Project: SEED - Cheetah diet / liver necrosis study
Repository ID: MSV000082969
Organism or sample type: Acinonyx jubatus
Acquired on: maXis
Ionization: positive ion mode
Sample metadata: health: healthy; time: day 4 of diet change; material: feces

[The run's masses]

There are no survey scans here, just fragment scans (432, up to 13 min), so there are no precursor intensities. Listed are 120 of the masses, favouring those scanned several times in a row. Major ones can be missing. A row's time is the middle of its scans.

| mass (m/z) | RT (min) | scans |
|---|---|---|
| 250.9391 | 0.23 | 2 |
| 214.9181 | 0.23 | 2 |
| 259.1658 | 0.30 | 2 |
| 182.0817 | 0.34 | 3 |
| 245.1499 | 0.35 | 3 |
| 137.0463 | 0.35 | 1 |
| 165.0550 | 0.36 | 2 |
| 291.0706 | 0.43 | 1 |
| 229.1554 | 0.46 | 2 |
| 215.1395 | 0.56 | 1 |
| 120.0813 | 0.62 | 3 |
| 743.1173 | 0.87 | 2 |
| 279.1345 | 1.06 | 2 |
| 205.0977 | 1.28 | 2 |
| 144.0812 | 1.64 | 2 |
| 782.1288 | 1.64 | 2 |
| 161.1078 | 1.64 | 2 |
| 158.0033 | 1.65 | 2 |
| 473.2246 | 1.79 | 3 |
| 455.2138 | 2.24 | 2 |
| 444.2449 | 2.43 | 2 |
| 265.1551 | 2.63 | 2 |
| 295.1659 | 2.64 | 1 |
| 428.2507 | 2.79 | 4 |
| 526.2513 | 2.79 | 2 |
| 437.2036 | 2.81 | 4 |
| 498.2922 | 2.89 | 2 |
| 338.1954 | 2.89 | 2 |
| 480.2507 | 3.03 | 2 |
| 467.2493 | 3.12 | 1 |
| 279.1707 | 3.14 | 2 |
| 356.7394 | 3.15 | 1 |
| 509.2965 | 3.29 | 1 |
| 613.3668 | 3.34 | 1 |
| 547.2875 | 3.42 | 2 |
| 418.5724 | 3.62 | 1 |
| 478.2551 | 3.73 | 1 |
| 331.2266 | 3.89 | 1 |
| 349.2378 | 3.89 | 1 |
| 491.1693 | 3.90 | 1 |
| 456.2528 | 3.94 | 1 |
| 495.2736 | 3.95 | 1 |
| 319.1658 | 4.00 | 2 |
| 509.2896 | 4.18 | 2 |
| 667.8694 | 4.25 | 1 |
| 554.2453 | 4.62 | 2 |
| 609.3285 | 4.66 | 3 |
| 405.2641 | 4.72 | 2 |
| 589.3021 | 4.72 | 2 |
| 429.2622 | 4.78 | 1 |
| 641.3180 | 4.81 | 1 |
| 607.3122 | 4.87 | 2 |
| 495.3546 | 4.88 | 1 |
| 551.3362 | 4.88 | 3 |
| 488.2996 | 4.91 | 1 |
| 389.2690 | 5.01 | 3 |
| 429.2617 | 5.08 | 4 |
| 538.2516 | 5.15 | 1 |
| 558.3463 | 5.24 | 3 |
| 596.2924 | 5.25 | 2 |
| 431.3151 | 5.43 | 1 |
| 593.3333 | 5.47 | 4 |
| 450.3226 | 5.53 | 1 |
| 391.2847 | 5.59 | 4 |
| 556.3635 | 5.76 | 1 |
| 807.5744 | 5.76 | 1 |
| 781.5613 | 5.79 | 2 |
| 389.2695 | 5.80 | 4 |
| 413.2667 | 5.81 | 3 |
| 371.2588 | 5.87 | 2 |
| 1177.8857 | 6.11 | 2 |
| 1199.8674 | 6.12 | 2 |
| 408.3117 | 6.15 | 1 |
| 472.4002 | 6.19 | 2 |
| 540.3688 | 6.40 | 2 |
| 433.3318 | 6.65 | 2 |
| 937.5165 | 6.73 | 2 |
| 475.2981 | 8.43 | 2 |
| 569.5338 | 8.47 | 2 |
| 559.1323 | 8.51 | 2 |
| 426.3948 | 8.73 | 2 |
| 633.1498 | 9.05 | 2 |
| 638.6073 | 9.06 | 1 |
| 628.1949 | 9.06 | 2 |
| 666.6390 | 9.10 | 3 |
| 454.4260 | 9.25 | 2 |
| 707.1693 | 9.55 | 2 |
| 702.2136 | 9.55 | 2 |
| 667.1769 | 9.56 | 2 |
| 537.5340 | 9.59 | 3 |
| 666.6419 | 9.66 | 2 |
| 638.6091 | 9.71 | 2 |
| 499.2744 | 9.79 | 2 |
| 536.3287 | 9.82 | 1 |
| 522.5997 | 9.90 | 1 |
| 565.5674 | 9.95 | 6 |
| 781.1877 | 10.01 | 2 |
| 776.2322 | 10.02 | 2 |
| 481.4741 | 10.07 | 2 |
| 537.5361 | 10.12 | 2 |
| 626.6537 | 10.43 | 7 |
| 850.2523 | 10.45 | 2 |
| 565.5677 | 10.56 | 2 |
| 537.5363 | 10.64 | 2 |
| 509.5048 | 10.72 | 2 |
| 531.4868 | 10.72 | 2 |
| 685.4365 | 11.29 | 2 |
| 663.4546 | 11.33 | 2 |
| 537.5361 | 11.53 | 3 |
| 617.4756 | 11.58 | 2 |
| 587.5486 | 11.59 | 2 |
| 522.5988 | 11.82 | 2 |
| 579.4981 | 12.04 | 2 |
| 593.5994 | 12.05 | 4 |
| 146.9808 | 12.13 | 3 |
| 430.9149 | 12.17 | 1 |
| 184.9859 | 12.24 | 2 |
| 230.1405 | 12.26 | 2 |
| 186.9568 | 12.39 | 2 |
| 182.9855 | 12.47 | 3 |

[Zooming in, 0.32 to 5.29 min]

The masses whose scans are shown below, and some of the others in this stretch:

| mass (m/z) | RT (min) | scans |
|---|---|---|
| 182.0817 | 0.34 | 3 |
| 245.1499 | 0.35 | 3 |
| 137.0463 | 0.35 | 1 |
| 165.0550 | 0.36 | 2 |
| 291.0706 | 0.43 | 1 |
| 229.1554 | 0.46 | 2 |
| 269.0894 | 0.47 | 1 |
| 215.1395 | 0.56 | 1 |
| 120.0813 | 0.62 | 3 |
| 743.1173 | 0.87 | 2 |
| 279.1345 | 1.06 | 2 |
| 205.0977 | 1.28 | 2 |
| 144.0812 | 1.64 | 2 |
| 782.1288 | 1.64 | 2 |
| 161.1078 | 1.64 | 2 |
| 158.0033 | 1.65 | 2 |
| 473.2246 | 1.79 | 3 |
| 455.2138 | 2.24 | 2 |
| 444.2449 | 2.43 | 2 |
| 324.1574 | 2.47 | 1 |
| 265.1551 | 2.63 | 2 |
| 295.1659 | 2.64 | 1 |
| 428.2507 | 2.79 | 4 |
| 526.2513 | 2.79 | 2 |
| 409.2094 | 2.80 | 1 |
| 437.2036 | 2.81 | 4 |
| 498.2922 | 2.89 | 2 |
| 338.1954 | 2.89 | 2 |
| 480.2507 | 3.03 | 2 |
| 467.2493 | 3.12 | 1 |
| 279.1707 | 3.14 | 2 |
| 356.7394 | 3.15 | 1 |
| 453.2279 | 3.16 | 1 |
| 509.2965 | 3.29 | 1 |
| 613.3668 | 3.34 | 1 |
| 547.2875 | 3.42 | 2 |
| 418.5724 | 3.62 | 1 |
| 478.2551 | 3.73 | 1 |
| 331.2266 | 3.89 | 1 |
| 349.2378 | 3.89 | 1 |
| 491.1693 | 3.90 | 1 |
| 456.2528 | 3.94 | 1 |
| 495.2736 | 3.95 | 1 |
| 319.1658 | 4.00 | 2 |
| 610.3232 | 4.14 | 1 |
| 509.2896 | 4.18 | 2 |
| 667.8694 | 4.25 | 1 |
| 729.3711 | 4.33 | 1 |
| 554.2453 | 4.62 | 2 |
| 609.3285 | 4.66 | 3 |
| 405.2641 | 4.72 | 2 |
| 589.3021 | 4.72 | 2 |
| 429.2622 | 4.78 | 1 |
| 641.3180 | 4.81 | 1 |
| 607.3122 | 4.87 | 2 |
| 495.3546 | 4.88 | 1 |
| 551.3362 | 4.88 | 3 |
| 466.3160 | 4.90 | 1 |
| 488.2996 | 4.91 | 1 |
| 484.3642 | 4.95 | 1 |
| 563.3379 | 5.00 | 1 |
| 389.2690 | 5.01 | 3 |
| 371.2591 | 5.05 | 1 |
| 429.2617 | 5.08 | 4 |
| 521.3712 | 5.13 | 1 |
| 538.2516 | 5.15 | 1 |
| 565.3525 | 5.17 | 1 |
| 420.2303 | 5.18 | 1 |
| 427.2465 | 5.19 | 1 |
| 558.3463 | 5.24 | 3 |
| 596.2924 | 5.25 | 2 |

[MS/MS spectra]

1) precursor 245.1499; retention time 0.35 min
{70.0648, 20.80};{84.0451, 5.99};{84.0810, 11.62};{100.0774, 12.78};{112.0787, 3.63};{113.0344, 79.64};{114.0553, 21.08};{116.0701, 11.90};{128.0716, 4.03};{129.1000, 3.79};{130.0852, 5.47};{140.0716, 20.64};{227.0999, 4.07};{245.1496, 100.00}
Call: Ion formula C11H21N2O4+; adduct and structure open.
Fragment ions:
  70.0648: C4H8N+
  84.0451: C4H6NO+
  84.0810: C5H10N+
  113.0344: C4H5N2O2+
  114.0553: C5H8NO2+
  116.0701: C5H10NO2+
  128.0716: C6H10NO2+
  140.0716: C7H10NO2+
  245.1496: C11H21N2O4+ precursor

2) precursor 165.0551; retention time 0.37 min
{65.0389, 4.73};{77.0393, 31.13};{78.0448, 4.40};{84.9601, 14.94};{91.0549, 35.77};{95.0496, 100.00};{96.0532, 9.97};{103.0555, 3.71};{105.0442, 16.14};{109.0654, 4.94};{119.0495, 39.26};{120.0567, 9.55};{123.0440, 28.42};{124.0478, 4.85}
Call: Ion formula C9H9O3+; adduct and structure open.
Fragment ions:
  65.0389: C5H5+
  77.0393: C6H5+ (loss of C3H4O3)
  91.0549: C7H7+ (loss of C2H2O3)
  95.0496: C6H7O+ (loss of C3H2O2)
  109.0654: C7H9O+ (loss of C2O2)
  119.0495: C8H7O+ (loss of CH2O2)
  123.0440: C7H7O2+ (loss of C2H2O)

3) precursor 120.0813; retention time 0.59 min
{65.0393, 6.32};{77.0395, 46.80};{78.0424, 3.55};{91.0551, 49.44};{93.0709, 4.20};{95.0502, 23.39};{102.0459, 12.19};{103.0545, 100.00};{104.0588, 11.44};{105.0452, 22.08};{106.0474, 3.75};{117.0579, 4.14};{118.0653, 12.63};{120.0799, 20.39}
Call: Ion formula C8H10N+; adduct and structure open.
Fragment ions:
  65.0393: C5H5+ (loss of C3H5N)
  77.0395: C6H5+ (loss of C2H5N)
  91.0551: C7H7+ (loss of CH3N)
  93.0709: C7H9+ (loss of HCN)
  102.0459: C8H6+•
  103.0545: C8H7+ (loss of NH3)
  120.0799: C8H10N+ precursor

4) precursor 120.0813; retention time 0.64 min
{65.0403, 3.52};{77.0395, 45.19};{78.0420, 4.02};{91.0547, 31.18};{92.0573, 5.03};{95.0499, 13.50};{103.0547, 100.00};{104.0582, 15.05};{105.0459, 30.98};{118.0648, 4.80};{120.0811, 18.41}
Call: Ion formula C8H10N+; adduct and structure open.
Fragment ions:
  77.0395: C6H5+ (loss of C2H5N)
  91.0547: C7H7+ (loss of CH3N)
  103.0547: C8H7+ (loss of NH3)
  120.0811: C8H10N+ precursor

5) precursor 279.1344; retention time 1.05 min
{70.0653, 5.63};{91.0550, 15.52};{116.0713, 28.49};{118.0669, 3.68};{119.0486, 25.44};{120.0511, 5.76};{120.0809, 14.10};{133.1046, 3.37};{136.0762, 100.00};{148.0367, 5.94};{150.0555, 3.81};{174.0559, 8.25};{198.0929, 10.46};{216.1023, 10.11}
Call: [M+H]+ of C14H18N2O4: tyrosyl-proline, NC(Cc1ccc(O)cc1)C(=O)N1CCCC1C(=O)O, or an isomer much like it.
Fragment ions:
  70.0653: C4H8N+
  91.0550: C7H7+
  116.0713: C5H10NO2+
  119.0486: C8H7O+
  120.0809: C8H10N+
  136.0762: C8H10NO+
  174.0559: C10H8NO2+
  198.0929: C13H12NO+
  216.1023: C13H14NO2+ (loss of CH5NO2)

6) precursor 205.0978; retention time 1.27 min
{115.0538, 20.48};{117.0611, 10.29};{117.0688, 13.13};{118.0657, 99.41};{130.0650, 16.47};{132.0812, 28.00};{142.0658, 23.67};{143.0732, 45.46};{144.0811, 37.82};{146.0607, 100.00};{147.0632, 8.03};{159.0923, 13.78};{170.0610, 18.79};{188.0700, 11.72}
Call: Level 2: Tryptophan | C11H12N2O2 | [M+H]+ | NC(Cc1c[nH]c2ccccc12)C(=O)O.
Fragment ions:
  115.0538: C9H7+ (loss of C2H6N2O2)
  118.0657: C8H8N+ (piece *c1c[nH]c2ccccc12)
  130.0650: C9H8N+ indolylmethyl (quinolinium)
  132.0812: C9H10N+ (piece *Cc1c[nH]c2ccccc12)
  142.0658: C10H8N+ (loss of CH5NO2)
  143.0732: C10H9N+•
  144.0811: C10H10N+ (loss of CH3NO2)
  146.0607: C9H8NO+ (loss of C2H5NO)
  159.0923: C10H11N2+ tryptophan immonium
  170.0610: C11H8NO+ (loss of H2O + NH3)

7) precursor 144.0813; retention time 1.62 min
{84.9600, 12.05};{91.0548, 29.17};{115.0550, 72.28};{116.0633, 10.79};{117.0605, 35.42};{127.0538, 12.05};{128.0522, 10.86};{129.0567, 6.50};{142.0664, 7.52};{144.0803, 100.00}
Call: Ion formula C10H10N+; adduct and structure open.
Fragment ions:
  91.0548: C7H7+ (loss of C3H3N)
  115.0550: C9H7+ (loss of CH3N)
  116.0633: C9H8+•
  127.0538: C10H7+ (loss of NH3)
  144.0803: C10H10N+ precursor

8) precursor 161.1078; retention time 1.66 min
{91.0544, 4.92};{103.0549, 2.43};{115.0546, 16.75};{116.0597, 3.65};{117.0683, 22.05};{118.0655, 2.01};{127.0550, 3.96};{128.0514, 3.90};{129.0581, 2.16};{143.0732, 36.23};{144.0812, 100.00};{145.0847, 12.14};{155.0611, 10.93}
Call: Likely Tryptamine, NCCc1c[nH]c2ccccc12 (C10H12N2, [M+H]+).
Fragment ions:
  91.0544: C7H7+ (loss of C3H6N2)
  115.0546: C9H7+ (loss of CH6N2)
  143.0732: C10H9N+•
  144.0812: C10H10N+ (loss of NH3)
Chance of each structure for C10H12N2 [M+H]+:
  Tryptamine, NCCc1c[nH]c2ccccc12 83%
  other 17%

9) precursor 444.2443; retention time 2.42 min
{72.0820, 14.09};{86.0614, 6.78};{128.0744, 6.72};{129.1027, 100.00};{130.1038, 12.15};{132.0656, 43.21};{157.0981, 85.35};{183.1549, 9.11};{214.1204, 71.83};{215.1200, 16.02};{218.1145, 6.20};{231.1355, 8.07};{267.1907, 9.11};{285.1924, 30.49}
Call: Ion C19H34N5O7+, likely [M+H]+ of C19H33N5O7; structure open. Class: Carboxylic acids and derivatives.
Fragment ions:
  72.0820: C4H10N+
  129.1027: C6H13N2O+
  132.0656: C5H10NO3+
  157.0981: C7H13N2O2+
  218.1145: C8H16N3O4+
  231.1355: C10H19N2O4+
  285.1924: C13H25N4O3+
Chance of each structure for C19H33N5O7 [M+H]+:
  CC(C)C(NC(=O)CN)C(=O)NCC(=O)NC(C(=O)N1CC(O)CC1C(=O)O)C(C)C (in silico) 18%
  other 82%

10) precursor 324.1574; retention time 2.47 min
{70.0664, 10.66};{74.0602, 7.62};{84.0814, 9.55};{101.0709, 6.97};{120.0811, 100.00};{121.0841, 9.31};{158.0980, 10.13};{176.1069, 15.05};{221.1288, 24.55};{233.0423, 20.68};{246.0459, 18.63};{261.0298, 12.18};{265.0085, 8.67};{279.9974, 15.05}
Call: Tentatively Thr-Gly-Phe, CC(O)C(N)C(=O)NCC(=O)NC(Cc1ccccc1)C(=O)O or a related isomer (C15H21N3O5, [M+H]+). A better scan would help confirm this.
Fragment ions:
  74.0602: C3H8NO+
  84.0814: C5H10N+
  101.0709: C4H9N2O+
  120.0811: C8H10N+
  176.1069: C11H14NO+
  221.1288: C12H17N2O2+

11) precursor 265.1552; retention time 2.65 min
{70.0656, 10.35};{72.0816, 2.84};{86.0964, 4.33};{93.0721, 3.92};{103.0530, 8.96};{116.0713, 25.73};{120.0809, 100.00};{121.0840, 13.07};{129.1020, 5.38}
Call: Ion C14H21N2O3+, likely [M+H]+ of C14H20N2O3; structure open.
Fragment ions:
  70.0656: C4H8N+
  86.0964: C5H12N+
  116.0713: C5H10NO2+
  120.0809: C8H10N+
  129.1020: C6H13N2O+

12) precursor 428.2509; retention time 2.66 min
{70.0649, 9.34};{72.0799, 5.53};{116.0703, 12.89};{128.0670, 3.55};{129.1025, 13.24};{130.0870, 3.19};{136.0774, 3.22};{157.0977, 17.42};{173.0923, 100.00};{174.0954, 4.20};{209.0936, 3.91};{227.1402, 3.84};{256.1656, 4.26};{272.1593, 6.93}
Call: Ion C19H34N5O6+, likely [M+H]+ of C19H33N5O6; structure open.
Fragment ions:
  70.0649: C4H8N+
  116.0703: C5H10NO2+
  129.1025: C6H13N2O+
  157.0977: C7H13N2O2+
  173.0923: C7H13N2O3+
  256.1656: C12H22N3O3+

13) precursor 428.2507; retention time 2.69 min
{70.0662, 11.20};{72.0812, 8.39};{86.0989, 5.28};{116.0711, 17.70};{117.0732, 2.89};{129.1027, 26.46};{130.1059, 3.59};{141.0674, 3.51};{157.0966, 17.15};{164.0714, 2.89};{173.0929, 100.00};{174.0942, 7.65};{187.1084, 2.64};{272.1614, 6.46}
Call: Ion C19H34N5O6+, likely [M+H]+ of C19H33N5O6; structure open.
Fragment ions:
  70.0662: C4H8N+
  72.0812: C4H10N+
  116.0711: C5H10NO2+
  129.1027: C6H13N2O+
  173.0929: C7H13N2O3+
  272.1614: C12H22N3O4+
Chance of each structure for C19H33N5O6 [M+H]+:
  CC(C)C(NC(=O)CN)C(=O)NC(C(=O)NCC(=O)N1CCCC1C(=O)O)C(C)C (in silico) 17%
  CC(C)C(N)C(=O)NCC(=O)NC(C(=O)NCC(=O)N1CCCC1C(=O)O)C(C)C (in silico) 5%
  other 78%

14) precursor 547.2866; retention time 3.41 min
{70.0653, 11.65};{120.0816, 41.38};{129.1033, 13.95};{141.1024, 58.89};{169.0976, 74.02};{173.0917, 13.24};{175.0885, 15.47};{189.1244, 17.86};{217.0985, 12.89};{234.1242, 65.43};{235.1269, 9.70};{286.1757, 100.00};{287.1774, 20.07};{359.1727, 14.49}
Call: Ion C26H39N6O7+, likely [M+H]+ of C26H38N6O7; structure open. Class: Polypeptides.
Fragment ions:
  70.0653: C4H8N+
  120.0816: C8H10N+
  129.1033: C6H13N2O+
  141.1024: C7H13N2O+
  169.0976: C8H13N2O2+
  173.0917: C7H13N2O3+
  189.1244: C8H17N2O3+
  217.0985: C12H13N2O2+
  234.1242: C12H16N3O2+
  359.1727: C18H23N4O4+
Chance of each structure for C26H38N6O7 [M+H]+:
  CC(NC(=O)C1CCCN1C(=O)C(Cc1ccccc1)NC(=O)C(N)CC(N)=O)C(=O)NC(C(=O)O)C(C)C (in silico) 23%
  other 77%

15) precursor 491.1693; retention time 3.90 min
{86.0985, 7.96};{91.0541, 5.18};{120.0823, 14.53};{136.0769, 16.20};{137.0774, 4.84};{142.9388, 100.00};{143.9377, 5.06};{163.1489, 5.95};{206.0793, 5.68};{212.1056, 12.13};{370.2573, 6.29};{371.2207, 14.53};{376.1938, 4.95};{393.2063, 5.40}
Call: Small ions: 163.1489 C12H19+, 136.0769 C8H10NO+, 91.0541 C7H7+. Commonly read as 136.0769 (tyrosine immonium), though other structures fit. No formula scored well. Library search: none.

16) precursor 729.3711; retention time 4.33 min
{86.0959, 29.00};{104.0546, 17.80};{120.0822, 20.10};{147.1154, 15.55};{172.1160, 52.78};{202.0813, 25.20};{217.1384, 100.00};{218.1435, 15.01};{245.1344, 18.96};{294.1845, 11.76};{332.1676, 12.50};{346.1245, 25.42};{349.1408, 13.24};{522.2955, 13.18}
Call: Small ions: 86.0959 C5H12N+. Commonly read as 86.0959 (leucine or isoleucine immonium), though other structures fit. No formula scored well. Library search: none.

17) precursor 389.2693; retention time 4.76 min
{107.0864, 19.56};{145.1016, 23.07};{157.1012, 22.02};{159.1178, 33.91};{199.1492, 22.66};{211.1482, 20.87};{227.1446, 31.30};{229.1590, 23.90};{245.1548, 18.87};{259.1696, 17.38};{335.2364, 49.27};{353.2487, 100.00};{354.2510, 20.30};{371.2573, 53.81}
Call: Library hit: 3alpha,6beta,7beta,12alpha-Tetrahydroxy-5beta-cholan-24-oic Acid; C24H40O6; [M+H-2H2O]+; C1(O)C(O)C2C(CC(O)C3(C)C(C(C)CCC(=O)O)CCC23)C2(C)CCC(O)CC12. The isomer 2b-Hydroxycholate (CC(CCC(=O)O)C1CCC2C3C(O)CC4CC(O)C(O)CC4(C)C3CC(O)C12C) fits about as well.
Fragment ions:
  107.0864: C8H11+
  145.1016: C11H13+
  157.1012: C12H13+
  159.1178: C12H15+
  199.1492: C15H19+
  211.1482: C16H19+
  227.1446: C16H19O+
  229.1590: C16H21O+
  245.1548: C16H21O2+
  259.1696: C17H23O2+
  335.2364: C24H31O+ (loss of 3 H2O)
  353.2487: C24H33O2+ (loss of 2 H2O)
  371.2573: C24H35O3+ (loss of H2O)

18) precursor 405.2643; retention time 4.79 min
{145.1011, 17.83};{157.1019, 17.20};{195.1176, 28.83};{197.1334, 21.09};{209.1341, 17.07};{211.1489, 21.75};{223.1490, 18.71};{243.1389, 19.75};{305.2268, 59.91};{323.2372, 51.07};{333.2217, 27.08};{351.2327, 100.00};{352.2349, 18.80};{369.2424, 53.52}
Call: Level 2: 3a-7,12-diketo-cholanic-acid | C24H36O5 | [M+H]+ | CC(CCC(=O)O)C1CCC2C3C(=O)CC4CC(O)CCC4(C)C3CC(=O)C12C.
Fragment ions:
  145.1011: C11H13+
  157.1019: C12H13+
  195.1176: C15H15+
  197.1334: C15H17+
  209.1341: C16H17+
  211.1489: C16H19+
  243.1389: C16H19O2+
  305.2268: C23H29+
  323.2372: C23H31O+
  333.2217: C24H29O+
  351.2327: C24H31O2+ (loss of 3 H2O)
  369.2424: C24H33O3+ (loss of 2 H2O)

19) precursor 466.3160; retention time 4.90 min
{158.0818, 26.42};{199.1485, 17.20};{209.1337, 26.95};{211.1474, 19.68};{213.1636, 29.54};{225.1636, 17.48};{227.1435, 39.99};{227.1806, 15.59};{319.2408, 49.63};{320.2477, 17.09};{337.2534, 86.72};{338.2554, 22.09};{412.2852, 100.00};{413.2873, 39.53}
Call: C26H43NO6, seen as [M+H]+. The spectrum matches glycocholic acid, CC(CCC(O)=NCC(=O)O)C1CCC2C3C(O)CC4CC(O)CCC4(C)C3CC(O)C12C (MSI level 2). The spectrum does not separate it from glycohyocholic acid (CC(CCC(=O)NCC(=O)O)C1CCC2C3C(O)C(O)C4CC(O)CCC4(C)C3CCC12C).
Fragment ions:
  158.0818: C7H12NO3+
  199.1485: C15H19+
  209.1337: C16H17+
  213.1636: C16H21+
  225.1636: C17H21+
  227.1435: C16H19O+
  227.1806: C17H23+
  337.2534: C24H33O+
  412.2852: C26H38NO3+ (loss of 3 H2O)

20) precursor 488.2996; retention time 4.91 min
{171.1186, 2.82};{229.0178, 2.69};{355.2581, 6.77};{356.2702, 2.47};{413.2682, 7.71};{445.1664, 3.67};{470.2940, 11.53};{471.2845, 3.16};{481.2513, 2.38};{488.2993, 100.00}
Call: Elutes with scan 19, and together they fit one molecule, C26H43NO6, as [M+H]+ there and [M+Na]+ here. The ion is then C26H43NNaO6+.

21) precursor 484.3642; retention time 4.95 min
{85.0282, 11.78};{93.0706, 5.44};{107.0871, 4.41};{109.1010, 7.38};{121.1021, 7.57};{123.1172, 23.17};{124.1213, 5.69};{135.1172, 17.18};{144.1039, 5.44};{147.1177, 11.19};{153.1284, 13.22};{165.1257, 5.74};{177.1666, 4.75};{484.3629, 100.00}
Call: Ion formula probably C27H50NO6+.
Fragment ions:
  85.0282: C4H5O2+
  93.0706: C7H9+
  109.1010: C8H13+
  121.1021: C9H13+
  123.1172: C9H15+
  135.1172: C10H15+
  147.1177: C11H15+
  153.1284: C10H17O+
  484.3629: C27H50NO6+ precursor

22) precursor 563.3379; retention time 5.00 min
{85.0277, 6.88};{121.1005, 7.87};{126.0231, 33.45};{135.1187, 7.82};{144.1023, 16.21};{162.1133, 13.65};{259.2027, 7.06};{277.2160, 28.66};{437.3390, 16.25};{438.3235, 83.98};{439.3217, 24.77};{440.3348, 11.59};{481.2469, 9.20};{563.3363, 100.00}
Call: Ion formula probably C27H51N2O8S+.
Fragment ions:
  85.0277: C4H5O2+
  126.0231: C2H8NO3S+
  144.1023: C7H14NO2+
  162.1133: C7H16NO3+
  259.2027: C13H27N2O3+
  277.2160: C18H29O2+
  437.3390: C25H45N2O4+
  438.3235: C25H44NO5+
  439.3217: C21H47N2O5S+
  563.3363: C27H51N2O8S+ precursor
Chance of each structure for C27H50N2O8S [M+H]+:
  C[N+](C)(C)CC(CC(=O)[O-])OC(=O)CCCCCCCC=CCCCCCCCC(=O)NCCS(=O)(=O)O (in silico) 18%
  other 82%

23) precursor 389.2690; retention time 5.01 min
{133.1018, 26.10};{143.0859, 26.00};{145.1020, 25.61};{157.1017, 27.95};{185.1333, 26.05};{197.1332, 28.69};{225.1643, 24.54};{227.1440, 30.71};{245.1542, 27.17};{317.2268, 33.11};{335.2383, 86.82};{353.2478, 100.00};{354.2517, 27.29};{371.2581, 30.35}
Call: Ion formula C24H37O4+; adduct and structure open.
Fragment ions:
  133.1018: C10H13+
  143.0859: C11H11+
  145.1020: C11H13+
  157.1017: C12H13+
  185.1333: C14H17+
  197.1332: C15H17+
  225.1643: C17H21+
  227.1440: C16H19O+
  245.1542: C16H21O2+
  317.2268: C24H29+
  335.2383: C24H31O+ (loss of 3 H2O)
  353.2478: C24H33O2+ (loss of 2 H2O)
  371.2581: C24H35O3+ (loss of H2O)

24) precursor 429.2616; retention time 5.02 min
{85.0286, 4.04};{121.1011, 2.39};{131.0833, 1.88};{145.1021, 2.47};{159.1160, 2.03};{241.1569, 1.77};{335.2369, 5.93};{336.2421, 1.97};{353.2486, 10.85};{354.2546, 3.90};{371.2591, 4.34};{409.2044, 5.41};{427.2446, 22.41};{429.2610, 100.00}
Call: Ion formula C24H38NaO5+; adduct and structure open.
Fragment ions:
  85.0286: C4H5O2+
  121.1011: C9H13+
  145.1021: C11H13+
  241.1569: C15H22NaO+
  353.2486: C24H33O2+
  371.2591: C24H35O3+
  429.2610: C24H38NaO5+ precursor

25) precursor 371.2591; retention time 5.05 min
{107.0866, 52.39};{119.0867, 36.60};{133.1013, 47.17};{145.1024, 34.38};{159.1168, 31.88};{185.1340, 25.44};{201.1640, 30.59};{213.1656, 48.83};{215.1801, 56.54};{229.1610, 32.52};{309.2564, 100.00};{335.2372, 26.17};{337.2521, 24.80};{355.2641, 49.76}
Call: Ion formula C24H35O3+; adduct and structure open.

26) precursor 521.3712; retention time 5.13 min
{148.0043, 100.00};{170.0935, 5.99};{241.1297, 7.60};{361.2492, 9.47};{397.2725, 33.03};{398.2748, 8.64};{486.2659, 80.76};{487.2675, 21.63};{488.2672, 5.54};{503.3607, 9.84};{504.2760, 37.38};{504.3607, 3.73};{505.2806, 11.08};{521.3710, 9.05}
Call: Ion formula C28H49N4O5+; adduct and structure open. A better scan would help confirm this. Some main peaks are unassigned, so the spectrum may be mixed.

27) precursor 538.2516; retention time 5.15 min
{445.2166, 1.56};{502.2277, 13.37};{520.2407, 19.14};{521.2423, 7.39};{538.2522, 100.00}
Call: Ion formula probably C30H34F2N3O4+. A better scan would help confirm this.
Fragment ions:
  502.2277: C30H31FN2O4+•
  520.2407: C30H32F2N3O3+ (loss of H2O)
  538.2522: C30H34F2N3O4+ precursor
Chance of each structure for C30H33F2N3O4 [M+H]+:
  CC(C)(O)c1ccc(CN2CCC(c3ccc4ncc(C5CCC(=O)NC5=O)cc4c3F)C(C)(O)C2)cc1F 26%
  Cc1cccc(C(F)F)c1Oc1ccc(C(C)(C)O)cc1-c1cn(C)c(=O)c2[nH]c(C(=O)NC(C)(C)C)cc12 6%
  Cc1cc(F)cc(C)c1Oc1ccc(C(C)(O)CF)cc1-c1cn(C)c(=O)c2[nH]c(C(=O)NC(C)(C)C)cc12 3%
  other 65%

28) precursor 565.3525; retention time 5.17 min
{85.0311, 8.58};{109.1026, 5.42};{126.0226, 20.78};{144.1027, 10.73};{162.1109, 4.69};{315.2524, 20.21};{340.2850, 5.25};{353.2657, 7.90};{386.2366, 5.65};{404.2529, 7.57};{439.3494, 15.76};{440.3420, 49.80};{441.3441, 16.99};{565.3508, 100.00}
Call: Ion C27H53N2O8S+, likely [M+H]+ of C27H52N2O8S; structure open.
Fragment ions:
  126.0226: C2H8NO3S+
  144.1027: C7H14NO2+
  315.2524: C18H35O4+
  340.2850: C20H38NO3+
  353.2657: C16H37N2O6+
  386.2366: C20H36NO4S+
  565.3508: C27H53N2O8S+ precursor
Chance of each structure for C27H52N2O8S [M+H]+:
  C[N+](C)(C)CC(CC(=O)[O-])OC(=O)CCCCCCCCCCCCCCCCC(=O)NCCS(=O)(=O)O (in silico) 22%
  other 78%

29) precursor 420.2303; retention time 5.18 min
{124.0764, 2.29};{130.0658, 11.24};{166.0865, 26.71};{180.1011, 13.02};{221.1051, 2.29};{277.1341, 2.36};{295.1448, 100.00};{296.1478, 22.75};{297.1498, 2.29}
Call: Ion formula probably C25H30N3O3+.
Fragment ions:
  130.0658: C9H8N+
  166.0865: C9H12NO2+
  295.1448: C18H19N2O2+

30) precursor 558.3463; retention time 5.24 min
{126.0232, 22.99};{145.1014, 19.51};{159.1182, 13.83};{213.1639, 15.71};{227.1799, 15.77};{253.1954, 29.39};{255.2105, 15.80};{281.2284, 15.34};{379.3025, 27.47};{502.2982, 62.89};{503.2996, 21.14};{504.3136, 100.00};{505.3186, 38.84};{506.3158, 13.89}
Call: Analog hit: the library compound | CC(CCC(O)C(C)C(=O)NCCS(=O)(=O)O)C1CCC2C3C(O)CC4CC(O)CCC4(C)C3CC(O)C12C | [M+H]+ | delta -15.9949 | -O. (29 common, 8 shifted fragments) So [M+H]+ of C29H51NO7S. Reads as one oxygen fewer (a deoxy form). Treat the relationship as a lead only.
Fragment ions:
  126.0232: C2H8NO3S+
  145.1014: C11H13+
  159.1182: C12H15+
  213.1639: C16H21+
  227.1799: C17H23+
  253.1954: C19H25+
  255.2105: C19H27+
  281.2284: C21H29+

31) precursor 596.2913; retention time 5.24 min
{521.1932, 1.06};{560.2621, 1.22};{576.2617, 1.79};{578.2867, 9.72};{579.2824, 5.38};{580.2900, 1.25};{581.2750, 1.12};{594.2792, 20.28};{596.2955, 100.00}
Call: Ion formula probably C26H46NO14+. A better scan would help confirm this.

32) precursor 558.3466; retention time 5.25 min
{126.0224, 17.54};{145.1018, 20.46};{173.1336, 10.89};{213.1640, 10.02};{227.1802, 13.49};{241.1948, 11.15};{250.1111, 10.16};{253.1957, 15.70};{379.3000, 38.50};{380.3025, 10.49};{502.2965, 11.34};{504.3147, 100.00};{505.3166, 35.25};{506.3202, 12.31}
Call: Level 3: related to the [M+H]+ ion of a known compound, CC(CCC(O)C(C)C(=O)NCCS(=O)(=O)O)C1CCC2C3C(O)CC4CC(O)CCC4(C)C3CC(O)C12C, with -O (-15.9949 Da). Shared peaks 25, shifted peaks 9. Likely C29H51NO7S, observed as [M+H]+. The scaffold is a hypothesis.
Fragment ions:
  126.0224: C2H8NO3S+
  145.1018: C11H13+
  173.1336: C13H17+
  213.1640: C16H21+
  227.1802: C17H23+
  241.1948: C18H25+
  250.1111: C10H20NO4S+
  253.1957: C19H25+
  379.3000: C27H39O+
  502.2965: C26H46O7S+•
  504.3147: C29H46NO4S+ (loss of 3 H2O)

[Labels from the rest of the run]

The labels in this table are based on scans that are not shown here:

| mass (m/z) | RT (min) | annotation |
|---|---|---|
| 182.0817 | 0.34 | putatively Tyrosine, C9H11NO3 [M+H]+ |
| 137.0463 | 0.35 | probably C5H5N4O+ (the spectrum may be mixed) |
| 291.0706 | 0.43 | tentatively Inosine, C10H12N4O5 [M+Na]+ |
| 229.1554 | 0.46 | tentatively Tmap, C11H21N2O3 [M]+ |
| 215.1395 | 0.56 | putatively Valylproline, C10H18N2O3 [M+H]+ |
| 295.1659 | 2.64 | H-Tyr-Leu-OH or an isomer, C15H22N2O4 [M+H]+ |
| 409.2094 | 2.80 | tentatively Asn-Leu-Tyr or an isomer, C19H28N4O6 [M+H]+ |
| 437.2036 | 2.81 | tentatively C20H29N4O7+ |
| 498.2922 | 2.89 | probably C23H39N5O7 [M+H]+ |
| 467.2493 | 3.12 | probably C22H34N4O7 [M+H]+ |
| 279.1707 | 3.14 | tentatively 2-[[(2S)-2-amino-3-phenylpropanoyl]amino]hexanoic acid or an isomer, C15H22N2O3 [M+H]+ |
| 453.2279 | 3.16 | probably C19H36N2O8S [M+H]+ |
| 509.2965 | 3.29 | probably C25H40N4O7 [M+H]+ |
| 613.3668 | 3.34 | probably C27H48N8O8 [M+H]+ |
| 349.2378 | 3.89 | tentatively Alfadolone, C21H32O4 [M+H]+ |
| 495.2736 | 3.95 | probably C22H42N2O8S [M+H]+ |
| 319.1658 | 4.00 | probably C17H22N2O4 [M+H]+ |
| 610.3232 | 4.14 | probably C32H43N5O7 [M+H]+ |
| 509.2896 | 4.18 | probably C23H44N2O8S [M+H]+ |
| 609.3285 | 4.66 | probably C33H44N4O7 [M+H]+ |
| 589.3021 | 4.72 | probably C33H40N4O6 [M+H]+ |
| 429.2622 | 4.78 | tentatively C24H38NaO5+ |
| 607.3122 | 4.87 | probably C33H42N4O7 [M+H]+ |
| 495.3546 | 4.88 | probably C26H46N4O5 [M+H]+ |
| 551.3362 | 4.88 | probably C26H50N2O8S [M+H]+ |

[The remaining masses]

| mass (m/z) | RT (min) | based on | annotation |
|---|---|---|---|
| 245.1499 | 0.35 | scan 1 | C11H21N2O4+ |
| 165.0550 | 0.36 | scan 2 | C9H9O3+ |
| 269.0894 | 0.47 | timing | probably [M+H]+ of the molecule that gives 291.0706 (tentatively Inosine) |
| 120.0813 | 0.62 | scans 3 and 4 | C8H10N+ |
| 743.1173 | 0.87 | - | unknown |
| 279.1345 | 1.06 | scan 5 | tyrosyl-proline or an isomer, C14H18N2O4 [M+H]+ |
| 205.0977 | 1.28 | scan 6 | putatively Tryptophan, C11H12N2O2 [M+H]+ |
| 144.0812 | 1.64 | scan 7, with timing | probably [M+H-NH3]+ of the molecule that gives 161.1078 (likely Tryptamine) |
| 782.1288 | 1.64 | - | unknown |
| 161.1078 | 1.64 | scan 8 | likely Tryptamine, C10H12N2 [M+H]+ |
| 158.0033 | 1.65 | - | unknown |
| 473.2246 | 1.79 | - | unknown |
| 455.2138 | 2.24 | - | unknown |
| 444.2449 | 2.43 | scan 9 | probably C19H33N5O7 [M+H]+ |
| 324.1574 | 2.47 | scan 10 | tentatively Thr-Gly-Phe or an isomer, C15H21N3O5 [M+H]+ |
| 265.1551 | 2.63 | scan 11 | probably C14H20N2O3 [M+H]+ |
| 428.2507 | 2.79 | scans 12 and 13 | probably C19H33N5O6 [M+H]+ |
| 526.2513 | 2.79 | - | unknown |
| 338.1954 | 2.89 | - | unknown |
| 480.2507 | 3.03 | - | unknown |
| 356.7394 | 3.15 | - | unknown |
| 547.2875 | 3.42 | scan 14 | probably C26H38N6O7 [M+H]+ |
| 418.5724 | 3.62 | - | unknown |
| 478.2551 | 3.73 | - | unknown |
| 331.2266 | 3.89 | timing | probably [M+H-H2O]+ of the molecule that gives 349.2378 (tentatively Alfadolone) |
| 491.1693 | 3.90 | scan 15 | unknown |
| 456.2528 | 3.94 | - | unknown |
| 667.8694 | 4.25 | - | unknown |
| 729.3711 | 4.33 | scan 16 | unknown |
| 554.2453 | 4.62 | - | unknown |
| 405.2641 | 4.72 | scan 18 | putatively 3a-7,12-diketo-cholanic-acid, C24H36O5 [M+H]+ |
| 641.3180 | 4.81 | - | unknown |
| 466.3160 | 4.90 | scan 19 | putatively glycocholic acid or an isomer, C26H43NO6 [M+H]+ |
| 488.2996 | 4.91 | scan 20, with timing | probably [M+Na]+ of the molecule that gives 466.3160 (putatively glycocholic acid or an isomer) |
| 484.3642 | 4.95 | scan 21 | tentatively C27H50NO6+ |
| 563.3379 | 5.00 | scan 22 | tentatively C27H51N2O8S+ |
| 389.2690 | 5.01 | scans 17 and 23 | putatively 3alpha,6beta,7beta,12alpha-Tetrahydroxy-5beta-cholan-24-oic Acid or an isomer, C24H40O6 [M+H-2H2O]+ |
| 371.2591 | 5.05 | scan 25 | probably C24H35O3+ |
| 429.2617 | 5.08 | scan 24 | C24H38NaO5+ |
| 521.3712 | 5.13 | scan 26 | probably C28H49N4O5+ (the spectrum may be mixed) |
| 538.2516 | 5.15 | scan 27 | tentatively C30H34F2N3O4+ |
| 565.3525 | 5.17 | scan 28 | probably C27H52N2O8S [M+H]+ |
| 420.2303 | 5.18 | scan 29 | tentatively C25H30N3O3+ |
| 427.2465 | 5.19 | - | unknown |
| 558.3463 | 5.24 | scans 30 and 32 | probably C29H51NO7S [M+H]+ |
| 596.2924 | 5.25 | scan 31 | tentatively C26H46NO14+ |

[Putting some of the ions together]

- At 0.43 min, 2 masses probably come from one molecule, tentatively Inosine (C10H12N4O5): 291.0706 [M+Na]+ and 269.0894 [M+H]+.
- At 1.64 min, 2 masses probably come from one molecule, likely Tryptamine (C10H12N2): 161.1078 [M+H]+ and 144.0812 [M+H-NH3]+.
- At 3.89 min, 2 masses probably come from one molecule, tentatively Alfadolone (C21H32O4): 349.2378 [M+H]+ and 331.2266 [M+H-H2O]+.
- At 4.90 min, 2 masses probably come from one molecule, putatively glycocholic acid or an isomer (C26H43NO6): 466.3160 [M+H]+ and 488.2996 [M+Na]+.